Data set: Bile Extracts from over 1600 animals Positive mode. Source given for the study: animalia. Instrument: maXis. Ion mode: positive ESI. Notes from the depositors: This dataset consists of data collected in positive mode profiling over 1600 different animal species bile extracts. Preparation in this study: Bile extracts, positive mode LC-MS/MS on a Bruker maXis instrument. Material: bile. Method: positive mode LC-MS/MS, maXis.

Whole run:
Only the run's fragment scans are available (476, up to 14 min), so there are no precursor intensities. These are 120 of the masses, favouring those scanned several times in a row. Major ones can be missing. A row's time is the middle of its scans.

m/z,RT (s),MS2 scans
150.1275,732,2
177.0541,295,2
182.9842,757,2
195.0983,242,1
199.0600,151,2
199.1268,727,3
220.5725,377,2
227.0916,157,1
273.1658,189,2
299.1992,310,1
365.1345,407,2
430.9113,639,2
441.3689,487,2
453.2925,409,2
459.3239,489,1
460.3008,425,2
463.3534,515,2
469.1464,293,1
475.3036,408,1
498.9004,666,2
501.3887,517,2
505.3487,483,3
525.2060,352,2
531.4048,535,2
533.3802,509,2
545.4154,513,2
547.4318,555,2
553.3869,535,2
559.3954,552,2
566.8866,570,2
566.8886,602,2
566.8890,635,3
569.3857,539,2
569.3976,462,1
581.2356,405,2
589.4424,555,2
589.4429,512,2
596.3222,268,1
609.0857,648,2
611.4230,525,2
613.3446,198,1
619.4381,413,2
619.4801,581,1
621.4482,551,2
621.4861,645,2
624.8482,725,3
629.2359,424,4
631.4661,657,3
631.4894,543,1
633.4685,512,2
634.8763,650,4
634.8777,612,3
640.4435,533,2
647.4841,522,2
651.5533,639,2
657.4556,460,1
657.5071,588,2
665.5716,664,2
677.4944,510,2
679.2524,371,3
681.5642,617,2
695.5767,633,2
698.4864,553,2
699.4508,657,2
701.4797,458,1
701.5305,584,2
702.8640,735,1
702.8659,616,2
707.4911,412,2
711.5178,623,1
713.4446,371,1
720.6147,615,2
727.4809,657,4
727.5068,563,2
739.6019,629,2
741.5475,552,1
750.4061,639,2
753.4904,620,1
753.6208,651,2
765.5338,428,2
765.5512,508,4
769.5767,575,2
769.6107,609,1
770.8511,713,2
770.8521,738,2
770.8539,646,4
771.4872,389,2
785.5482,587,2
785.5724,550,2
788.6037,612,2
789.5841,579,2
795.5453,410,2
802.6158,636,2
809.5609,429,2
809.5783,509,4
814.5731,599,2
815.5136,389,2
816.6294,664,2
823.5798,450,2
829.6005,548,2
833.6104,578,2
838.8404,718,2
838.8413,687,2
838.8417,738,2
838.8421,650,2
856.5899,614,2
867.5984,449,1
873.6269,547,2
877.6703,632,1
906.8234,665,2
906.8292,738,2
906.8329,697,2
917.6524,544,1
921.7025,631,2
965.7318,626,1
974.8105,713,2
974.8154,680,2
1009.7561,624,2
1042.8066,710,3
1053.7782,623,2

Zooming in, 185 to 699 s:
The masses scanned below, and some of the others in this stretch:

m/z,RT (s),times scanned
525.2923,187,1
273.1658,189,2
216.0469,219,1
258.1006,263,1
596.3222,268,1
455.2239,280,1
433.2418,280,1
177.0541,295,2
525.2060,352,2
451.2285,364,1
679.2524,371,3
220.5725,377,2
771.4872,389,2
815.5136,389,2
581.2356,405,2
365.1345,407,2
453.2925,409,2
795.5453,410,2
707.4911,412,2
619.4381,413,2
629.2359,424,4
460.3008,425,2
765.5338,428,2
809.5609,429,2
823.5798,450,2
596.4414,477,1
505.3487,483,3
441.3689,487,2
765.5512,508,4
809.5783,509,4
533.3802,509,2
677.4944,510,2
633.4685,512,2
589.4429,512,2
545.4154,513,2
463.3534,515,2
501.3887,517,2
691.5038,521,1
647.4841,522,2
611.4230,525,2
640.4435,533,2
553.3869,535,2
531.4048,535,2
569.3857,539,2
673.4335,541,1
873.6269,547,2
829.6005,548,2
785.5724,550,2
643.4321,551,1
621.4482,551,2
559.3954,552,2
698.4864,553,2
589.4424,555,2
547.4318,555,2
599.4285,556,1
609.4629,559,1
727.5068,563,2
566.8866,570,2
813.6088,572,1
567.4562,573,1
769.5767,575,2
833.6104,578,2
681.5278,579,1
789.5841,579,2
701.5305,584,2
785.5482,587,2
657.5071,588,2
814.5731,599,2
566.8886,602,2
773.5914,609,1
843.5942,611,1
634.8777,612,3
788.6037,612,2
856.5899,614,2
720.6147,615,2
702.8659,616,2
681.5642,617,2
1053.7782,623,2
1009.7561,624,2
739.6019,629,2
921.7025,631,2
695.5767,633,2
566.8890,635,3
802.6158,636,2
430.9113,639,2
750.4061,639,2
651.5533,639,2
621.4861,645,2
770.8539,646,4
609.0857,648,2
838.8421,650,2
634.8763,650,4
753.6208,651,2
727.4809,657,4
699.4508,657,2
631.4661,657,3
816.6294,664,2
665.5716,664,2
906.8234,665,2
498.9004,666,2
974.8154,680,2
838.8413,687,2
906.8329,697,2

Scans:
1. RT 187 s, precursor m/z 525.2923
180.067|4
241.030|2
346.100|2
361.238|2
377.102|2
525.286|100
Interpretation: Ion formula probably C22H46NaO12+. This ion alone may not settle the call.

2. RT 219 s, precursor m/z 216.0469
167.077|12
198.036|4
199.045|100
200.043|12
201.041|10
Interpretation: [M+H]+ of C12H9NOS; best candidate, uncertain: 10H-phenothiazine 5-oxide, O=S1c2ccccc2Nc2ccccc21. Estimated probability 0.62. Class: Benzothiazines.
Candidates for C12H9NOS [M+H]+, with the chance of each:
- 10H-phenothiazine 5-oxide, O=S1c2ccccc2Nc2ccccc21 62%
- 10-oxido-10H-phenothiazin-10-ium, [O-][NH+]1c2ccccc2Sc2ccccc21 10%
- something else 28%
Peaks:
- m/z 198.036 C12H8NS+ (loss of H2O)

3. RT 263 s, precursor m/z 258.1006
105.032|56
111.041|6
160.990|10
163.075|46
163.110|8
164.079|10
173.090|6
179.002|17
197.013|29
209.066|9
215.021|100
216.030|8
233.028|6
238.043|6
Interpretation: Reads as calcium adduct ion (CaC10H20NO4+). Estimated probability 0.52.

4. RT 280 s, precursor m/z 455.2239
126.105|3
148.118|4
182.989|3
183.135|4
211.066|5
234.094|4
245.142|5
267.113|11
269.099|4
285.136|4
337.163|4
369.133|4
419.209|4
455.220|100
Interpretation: Ion formula C21H36NaO9+; adduct and structure open. A better scan would help confirm this.

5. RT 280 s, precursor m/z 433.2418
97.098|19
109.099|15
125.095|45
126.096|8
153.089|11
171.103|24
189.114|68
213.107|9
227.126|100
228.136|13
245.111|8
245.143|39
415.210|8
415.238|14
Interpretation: Ion formula C21H37O9+; adduct and structure open. A better scan would help confirm this. Much of the strong signal is not assigned to this ion.

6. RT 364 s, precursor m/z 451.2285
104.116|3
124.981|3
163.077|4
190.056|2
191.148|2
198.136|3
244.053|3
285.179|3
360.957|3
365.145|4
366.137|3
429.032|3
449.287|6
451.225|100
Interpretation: Ion formula C22H36NaO8+; adduct and structure open. This ion alone may not settle the call.

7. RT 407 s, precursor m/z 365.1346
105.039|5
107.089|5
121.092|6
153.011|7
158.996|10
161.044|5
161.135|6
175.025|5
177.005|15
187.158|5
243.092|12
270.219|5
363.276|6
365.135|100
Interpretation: Ion formula probably C20H22NaO5+. A better scan would help confirm this.

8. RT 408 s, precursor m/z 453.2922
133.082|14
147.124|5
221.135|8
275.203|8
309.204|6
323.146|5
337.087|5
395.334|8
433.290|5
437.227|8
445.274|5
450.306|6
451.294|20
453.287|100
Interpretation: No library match. No formula scored well. By mass alone: 147.124 C5H15N4O+.

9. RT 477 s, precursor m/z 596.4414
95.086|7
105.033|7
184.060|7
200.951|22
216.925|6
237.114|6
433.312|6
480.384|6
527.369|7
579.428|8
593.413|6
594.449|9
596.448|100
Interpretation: Ion formula probably C31H65NO7P+. What was isolated is the M+2 isotope of that ion.

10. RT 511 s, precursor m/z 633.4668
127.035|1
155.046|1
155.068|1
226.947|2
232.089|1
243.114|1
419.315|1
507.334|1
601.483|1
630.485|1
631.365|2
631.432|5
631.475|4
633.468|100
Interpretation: Ion formula probably C36H66NaO7+. This ion alone may not settle the call.

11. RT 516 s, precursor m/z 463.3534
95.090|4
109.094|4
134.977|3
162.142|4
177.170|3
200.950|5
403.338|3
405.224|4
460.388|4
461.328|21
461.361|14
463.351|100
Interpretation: Ion formula C30H48NaO2+; adduct and structure open. This ion alone may not settle the call.

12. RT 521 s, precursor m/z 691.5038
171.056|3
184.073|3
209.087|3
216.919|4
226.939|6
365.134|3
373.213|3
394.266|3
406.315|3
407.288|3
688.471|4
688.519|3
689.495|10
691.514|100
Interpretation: Ion formula probably C39H72NaO8+. A better scan would help confirm this.

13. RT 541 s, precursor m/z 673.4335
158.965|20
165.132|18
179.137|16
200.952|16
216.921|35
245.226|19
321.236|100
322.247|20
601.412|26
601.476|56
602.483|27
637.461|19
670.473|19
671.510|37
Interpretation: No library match. No formula scored well. Mass differences fit HCl to 637.461.

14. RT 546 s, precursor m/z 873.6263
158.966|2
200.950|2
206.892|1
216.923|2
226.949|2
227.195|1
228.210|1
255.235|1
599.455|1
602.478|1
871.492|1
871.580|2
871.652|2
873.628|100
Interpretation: Ion formula probably C49H91KN2O6P+. This ion alone may not settle the call.

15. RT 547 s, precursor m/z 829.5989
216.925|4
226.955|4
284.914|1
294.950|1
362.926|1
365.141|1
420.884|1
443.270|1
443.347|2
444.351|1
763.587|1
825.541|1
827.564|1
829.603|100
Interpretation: Ion formula probably C45H86N2O9P+. This ion alone may not settle the call.

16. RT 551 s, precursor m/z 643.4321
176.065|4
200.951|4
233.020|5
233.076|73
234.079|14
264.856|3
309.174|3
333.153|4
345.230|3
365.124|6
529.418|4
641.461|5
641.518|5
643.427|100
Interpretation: Ion formula probably C37H64KO6+. This ion alone may not settle the call. Estimated probability 0.75.
Peaks:
- m/z 233.020 C10H10KO4+
- m/z 233.076 C8H18KO5+
- m/z 345.230 C18H33O6+
- m/z 529.418 C36H58K+
- m/z 643.427 C37H64KO6+ precursor

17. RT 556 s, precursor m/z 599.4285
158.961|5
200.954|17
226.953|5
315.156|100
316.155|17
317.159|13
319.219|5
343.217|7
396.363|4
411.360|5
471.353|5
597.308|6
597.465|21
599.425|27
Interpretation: Ion formula probably C35H60NaO6+. This ion alone may not settle the call. Estimated probability 0.67.

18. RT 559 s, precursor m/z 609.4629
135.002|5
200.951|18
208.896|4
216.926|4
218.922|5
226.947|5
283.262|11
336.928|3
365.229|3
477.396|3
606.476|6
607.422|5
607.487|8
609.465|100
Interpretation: Ion formula C38H66KO3+; adduct and structure open. This ion alone may not settle the call.

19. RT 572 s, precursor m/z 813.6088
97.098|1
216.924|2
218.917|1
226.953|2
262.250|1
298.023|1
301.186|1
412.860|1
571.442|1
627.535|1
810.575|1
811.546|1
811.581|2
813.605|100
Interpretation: Ion formula probably C45H86N2O8P+. This ion alone may not settle the call.

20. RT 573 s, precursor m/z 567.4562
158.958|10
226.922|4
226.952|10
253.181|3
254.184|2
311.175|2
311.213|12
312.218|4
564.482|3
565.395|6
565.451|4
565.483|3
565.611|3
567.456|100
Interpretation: Ion formula probably C36H64KO2+. This ion alone may not settle the call.

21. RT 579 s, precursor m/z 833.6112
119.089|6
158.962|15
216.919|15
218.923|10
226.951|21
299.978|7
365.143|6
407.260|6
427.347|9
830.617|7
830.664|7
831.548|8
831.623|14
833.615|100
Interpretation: Ion formula probably C48H86N2O7P+. This ion alone may not settle the call.

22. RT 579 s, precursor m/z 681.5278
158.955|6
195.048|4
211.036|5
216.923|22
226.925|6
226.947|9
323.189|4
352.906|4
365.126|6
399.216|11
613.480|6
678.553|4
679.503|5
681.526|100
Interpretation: Reads as inorganic or metal-containing ion. A better scan would help confirm this. Estimated probability 0.78.

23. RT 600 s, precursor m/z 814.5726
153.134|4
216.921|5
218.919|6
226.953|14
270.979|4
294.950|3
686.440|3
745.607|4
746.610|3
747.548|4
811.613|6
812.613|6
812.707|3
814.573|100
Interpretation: Ion formula probably C48H81NO7P+. This ion alone may not settle the call.

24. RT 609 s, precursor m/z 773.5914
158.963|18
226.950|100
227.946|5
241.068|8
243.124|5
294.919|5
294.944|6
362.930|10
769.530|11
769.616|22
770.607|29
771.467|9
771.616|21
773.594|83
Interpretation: Ion formula probably C43H83NO8P+. What was isolated is the M+1 isotope of that ion.

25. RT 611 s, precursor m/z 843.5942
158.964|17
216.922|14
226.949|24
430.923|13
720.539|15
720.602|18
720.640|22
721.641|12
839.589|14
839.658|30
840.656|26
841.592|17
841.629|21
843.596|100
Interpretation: Ion formula probably C50H84O8P+. This ion alone may not settle the call. Much of the strong signal is not assigned to this ion.

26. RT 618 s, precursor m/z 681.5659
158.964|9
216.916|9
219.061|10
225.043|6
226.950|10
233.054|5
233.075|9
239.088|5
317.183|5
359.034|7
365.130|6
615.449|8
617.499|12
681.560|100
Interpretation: Ion formula probably C41H77O7+. This ion alone may not settle the call.

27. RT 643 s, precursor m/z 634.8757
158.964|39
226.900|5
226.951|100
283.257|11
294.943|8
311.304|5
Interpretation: Reads as salt cluster ion. Estimated probability 0.80.

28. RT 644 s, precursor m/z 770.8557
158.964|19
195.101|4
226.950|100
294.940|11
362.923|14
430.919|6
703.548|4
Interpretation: Reads as salt cluster ion. Estimated probability 0.90.

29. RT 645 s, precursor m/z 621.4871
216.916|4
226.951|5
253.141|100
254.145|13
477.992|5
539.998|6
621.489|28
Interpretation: Likely formula C39H66O4 ([M+Na]+, ion C39H66NaO4+). A better scan would help confirm this. Estimated probability 0.71.
Candidates for C39H66O4 [M+Na]+, with the chance of each:
- CC(C)CCCC(C)C1CCC2C3CC=C4CC(OC(=O)CCCCCCCCCCC(=O)O)CCC4(C)C3CCC12C 22%
- CCOC(=O)CCCCCCCCC(=O)OC1CCC2(C)C(=CCC3C2CCC2(C)C(C(C)CCCC(C)C)CCC32)C1 14%
- something else 64%

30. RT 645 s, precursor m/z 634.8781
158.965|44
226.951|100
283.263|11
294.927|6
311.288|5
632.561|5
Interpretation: Reads as salt cluster ion. Estimated probability 0.80.

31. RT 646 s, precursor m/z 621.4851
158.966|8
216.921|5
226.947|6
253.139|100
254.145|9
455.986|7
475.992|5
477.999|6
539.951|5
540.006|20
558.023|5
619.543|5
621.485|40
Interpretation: Likely formula C39H66O4 ([M+Na]+, ion C39H66NaO4+). A better scan would help confirm this. Estimated probability 0.71.
Candidates for C39H66O4 [M+Na]+, with the chance of each:
- CC(C)CCCC(C)C1CCC2C3CC=C4CC(OC(=O)CCCCCCCCCCC(=O)O)CCC4(C)C3CCC12C 22%
- CCOC(=O)CCCCCCCCC(=O)OC1CCC2(C)C(=CCC3C2CCC2(C)C(C(C)CCCC(C)C)CCC32)C1 14%
- something else 64%
Peaks:
- m/z 253.139 C12H22NaO4+
- m/z 621.485 C39H66NaO4+ precursor

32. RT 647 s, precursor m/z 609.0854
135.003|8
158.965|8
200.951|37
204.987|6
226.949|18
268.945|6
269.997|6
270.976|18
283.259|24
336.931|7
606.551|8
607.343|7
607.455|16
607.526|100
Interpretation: Reads as inorganic or metal-containing ion. Estimated probability 0.80.

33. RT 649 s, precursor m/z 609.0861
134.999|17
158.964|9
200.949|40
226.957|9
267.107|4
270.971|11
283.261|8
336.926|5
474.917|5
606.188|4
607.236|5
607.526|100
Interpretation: Reads as inorganic or metal-containing ion. Estimated probability 0.80.

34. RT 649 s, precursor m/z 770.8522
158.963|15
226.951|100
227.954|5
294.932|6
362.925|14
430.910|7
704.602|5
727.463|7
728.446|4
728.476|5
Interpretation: Reads as salt cluster ion. A better scan would help confirm this. Estimated probability 0.88.

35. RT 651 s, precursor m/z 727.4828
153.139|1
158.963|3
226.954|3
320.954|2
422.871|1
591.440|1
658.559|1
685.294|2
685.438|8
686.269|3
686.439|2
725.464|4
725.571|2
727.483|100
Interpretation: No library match. No formula scored well. Mass differences fit C3H6 to 685.438. By mass alone: 153.139 C9H17N2+.

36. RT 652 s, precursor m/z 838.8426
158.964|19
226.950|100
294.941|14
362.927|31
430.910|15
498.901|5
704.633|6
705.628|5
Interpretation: Reads as salt cluster ion. Estimated probability 0.89.

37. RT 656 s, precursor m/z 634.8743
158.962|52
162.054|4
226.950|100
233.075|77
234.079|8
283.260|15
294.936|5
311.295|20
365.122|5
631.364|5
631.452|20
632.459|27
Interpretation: Reads as salt cluster ion. A better scan would help confirm this. Estimated probability 0.78.

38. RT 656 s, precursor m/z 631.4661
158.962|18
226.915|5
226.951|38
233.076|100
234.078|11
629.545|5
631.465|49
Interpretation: Likely formula C40H64O4 ([M+Na]+, ion C40H64NaO4+). Estimated probability 0.73.
Candidates for C40H64O4 [M+Na]+, with the chance of each:
- CCC(CCC(C)C1CCC2C3CCC4CC(OC(=O)CCc5ccc(OC)c(OC)c5)CCC4(C)C3CCC12C)C(C)C (in silico) 14%
- something else 86%
Peaks:
- m/z 233.076 C11H14NaO4+
- m/z 631.465 C40H64NaO4+ precursor

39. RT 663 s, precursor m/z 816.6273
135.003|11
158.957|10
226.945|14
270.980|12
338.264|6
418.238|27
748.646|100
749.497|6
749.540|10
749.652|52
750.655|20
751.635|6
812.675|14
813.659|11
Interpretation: Ion formula probably C46H89NO8P+. What was isolated is the M+2 isotope of that ion.

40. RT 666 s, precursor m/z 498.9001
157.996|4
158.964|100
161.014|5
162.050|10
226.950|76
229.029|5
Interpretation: Reads as salt cluster ion. Estimated probability 0.80.

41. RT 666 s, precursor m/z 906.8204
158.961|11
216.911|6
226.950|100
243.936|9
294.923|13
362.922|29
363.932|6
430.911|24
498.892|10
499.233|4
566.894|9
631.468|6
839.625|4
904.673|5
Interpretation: Reads as salt cluster ion. A better scan would help confirm this. Estimated probability 0.88.

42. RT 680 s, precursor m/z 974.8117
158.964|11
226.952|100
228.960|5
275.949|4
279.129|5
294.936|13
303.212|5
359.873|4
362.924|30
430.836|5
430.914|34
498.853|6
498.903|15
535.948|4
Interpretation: Reads as salt cluster ion. Estimated probability 0.65.

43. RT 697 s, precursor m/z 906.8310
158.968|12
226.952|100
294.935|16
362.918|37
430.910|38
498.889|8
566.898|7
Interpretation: Reads as salt cluster ion. A better scan would help confirm this. Estimated probability 0.87.

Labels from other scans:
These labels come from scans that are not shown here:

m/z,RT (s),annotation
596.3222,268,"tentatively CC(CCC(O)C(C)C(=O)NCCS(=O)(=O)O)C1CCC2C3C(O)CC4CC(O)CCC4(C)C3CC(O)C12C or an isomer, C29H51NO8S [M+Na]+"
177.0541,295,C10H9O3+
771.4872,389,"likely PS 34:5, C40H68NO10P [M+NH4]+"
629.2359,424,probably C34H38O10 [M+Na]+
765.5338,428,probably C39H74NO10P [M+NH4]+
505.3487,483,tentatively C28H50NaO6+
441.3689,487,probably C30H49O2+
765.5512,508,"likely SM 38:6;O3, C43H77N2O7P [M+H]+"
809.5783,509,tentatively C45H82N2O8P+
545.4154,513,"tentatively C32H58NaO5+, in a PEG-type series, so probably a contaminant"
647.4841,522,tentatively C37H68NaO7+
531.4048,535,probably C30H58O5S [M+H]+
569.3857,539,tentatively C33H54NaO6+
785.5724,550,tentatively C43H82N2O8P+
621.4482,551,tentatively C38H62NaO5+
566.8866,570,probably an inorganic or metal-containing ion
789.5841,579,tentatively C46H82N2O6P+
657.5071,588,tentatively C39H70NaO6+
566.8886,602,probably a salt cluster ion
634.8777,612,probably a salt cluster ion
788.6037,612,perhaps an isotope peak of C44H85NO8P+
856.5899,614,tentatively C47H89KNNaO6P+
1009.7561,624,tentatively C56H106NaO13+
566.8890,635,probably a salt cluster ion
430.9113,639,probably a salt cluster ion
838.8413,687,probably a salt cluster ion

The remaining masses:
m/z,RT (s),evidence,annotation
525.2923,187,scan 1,tentatively C22H46NaO12+
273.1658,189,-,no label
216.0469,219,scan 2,"tentatively 10H-phenothiazine 5-oxide, C12H9NOS [M+H]+"
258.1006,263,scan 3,probably a calcium adduct ion
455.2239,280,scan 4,probably C21H36NaO9+
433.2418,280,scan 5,probably C21H37O9+ (the spectrum may be mixed)
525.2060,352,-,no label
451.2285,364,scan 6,probably C22H36NaO8+
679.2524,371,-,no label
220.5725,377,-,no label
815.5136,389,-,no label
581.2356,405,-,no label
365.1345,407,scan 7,tentatively C20H22NaO5+
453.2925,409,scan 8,no label
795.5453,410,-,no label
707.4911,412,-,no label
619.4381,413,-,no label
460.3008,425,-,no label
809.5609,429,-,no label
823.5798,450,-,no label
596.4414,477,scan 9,perhaps an isotope peak of C31H65NO7P+
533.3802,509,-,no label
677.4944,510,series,"likely a PEG-type polymer or detergent, one of a series 44.026 Da apart in neutral mass"
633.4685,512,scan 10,"tentatively C36H66NaO7+, in a PEG-type series, so probably a contaminant"
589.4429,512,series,"likely a PEG-type polymer or detergent, one of a series 44.026 Da apart in neutral mass"
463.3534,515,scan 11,probably C30H48NaO2+
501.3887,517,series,"likely a PEG-type polymer or detergent, one of a series 44.026 Da apart in neutral mass"
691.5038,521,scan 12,tentatively C39H72NaO8+
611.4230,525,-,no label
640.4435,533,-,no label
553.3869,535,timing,probably [M+Na]+ of the molecule that gives 531.4048 (C30H58O5S)
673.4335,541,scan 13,no label
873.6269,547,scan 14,tentatively C49H91KN2O6P+
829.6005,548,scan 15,tentatively C45H86N2O9P+
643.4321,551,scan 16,tentatively C37H64KO6+
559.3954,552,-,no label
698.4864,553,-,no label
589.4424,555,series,"likely a PEG-type polymer or detergent, one of a series 44.026 Da apart in neutral mass"
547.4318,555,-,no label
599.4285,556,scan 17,tentatively C35H60NaO6+
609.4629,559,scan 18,probably C38H66KO3+
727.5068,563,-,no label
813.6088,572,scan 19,tentatively C45H86N2O8P+
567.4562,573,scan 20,tentatively C36H64KO2+
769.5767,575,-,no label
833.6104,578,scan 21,tentatively C48H86N2O7P+
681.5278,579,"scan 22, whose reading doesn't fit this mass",no label
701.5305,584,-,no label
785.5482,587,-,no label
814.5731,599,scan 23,tentatively C48H81NO7P+
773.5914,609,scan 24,perhaps an isotope peak of C43H83NO8P+
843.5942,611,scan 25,tentatively C50H84O8P+ (the spectrum may be mixed)
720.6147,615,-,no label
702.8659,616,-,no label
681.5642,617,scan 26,tentatively C41H77O7+
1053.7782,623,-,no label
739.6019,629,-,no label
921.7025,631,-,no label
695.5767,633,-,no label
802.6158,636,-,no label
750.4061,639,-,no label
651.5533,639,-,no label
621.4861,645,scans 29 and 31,probably C39H66O4 [M+Na]+
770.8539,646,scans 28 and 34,probably a salt cluster ion
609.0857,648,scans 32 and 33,probably an inorganic or metal-containing ion
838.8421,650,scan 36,probably a salt cluster ion
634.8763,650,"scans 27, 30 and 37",probably a salt cluster ion
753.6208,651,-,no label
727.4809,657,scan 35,no label
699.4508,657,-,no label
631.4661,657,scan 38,probably C40H64O4 [M+Na]+
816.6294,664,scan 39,perhaps an isotope peak of C46H89NO8P+
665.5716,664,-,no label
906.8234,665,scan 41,probably a salt cluster ion
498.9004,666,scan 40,probably a salt cluster ion
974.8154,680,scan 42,probably a salt cluster ion
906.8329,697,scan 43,probably a salt cluster ion

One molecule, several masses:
- At 535 s, 2 masses probably come from one molecule, C30H58O5S: 531.4048 [M+H]+ and 553.3869 [M+Na]+.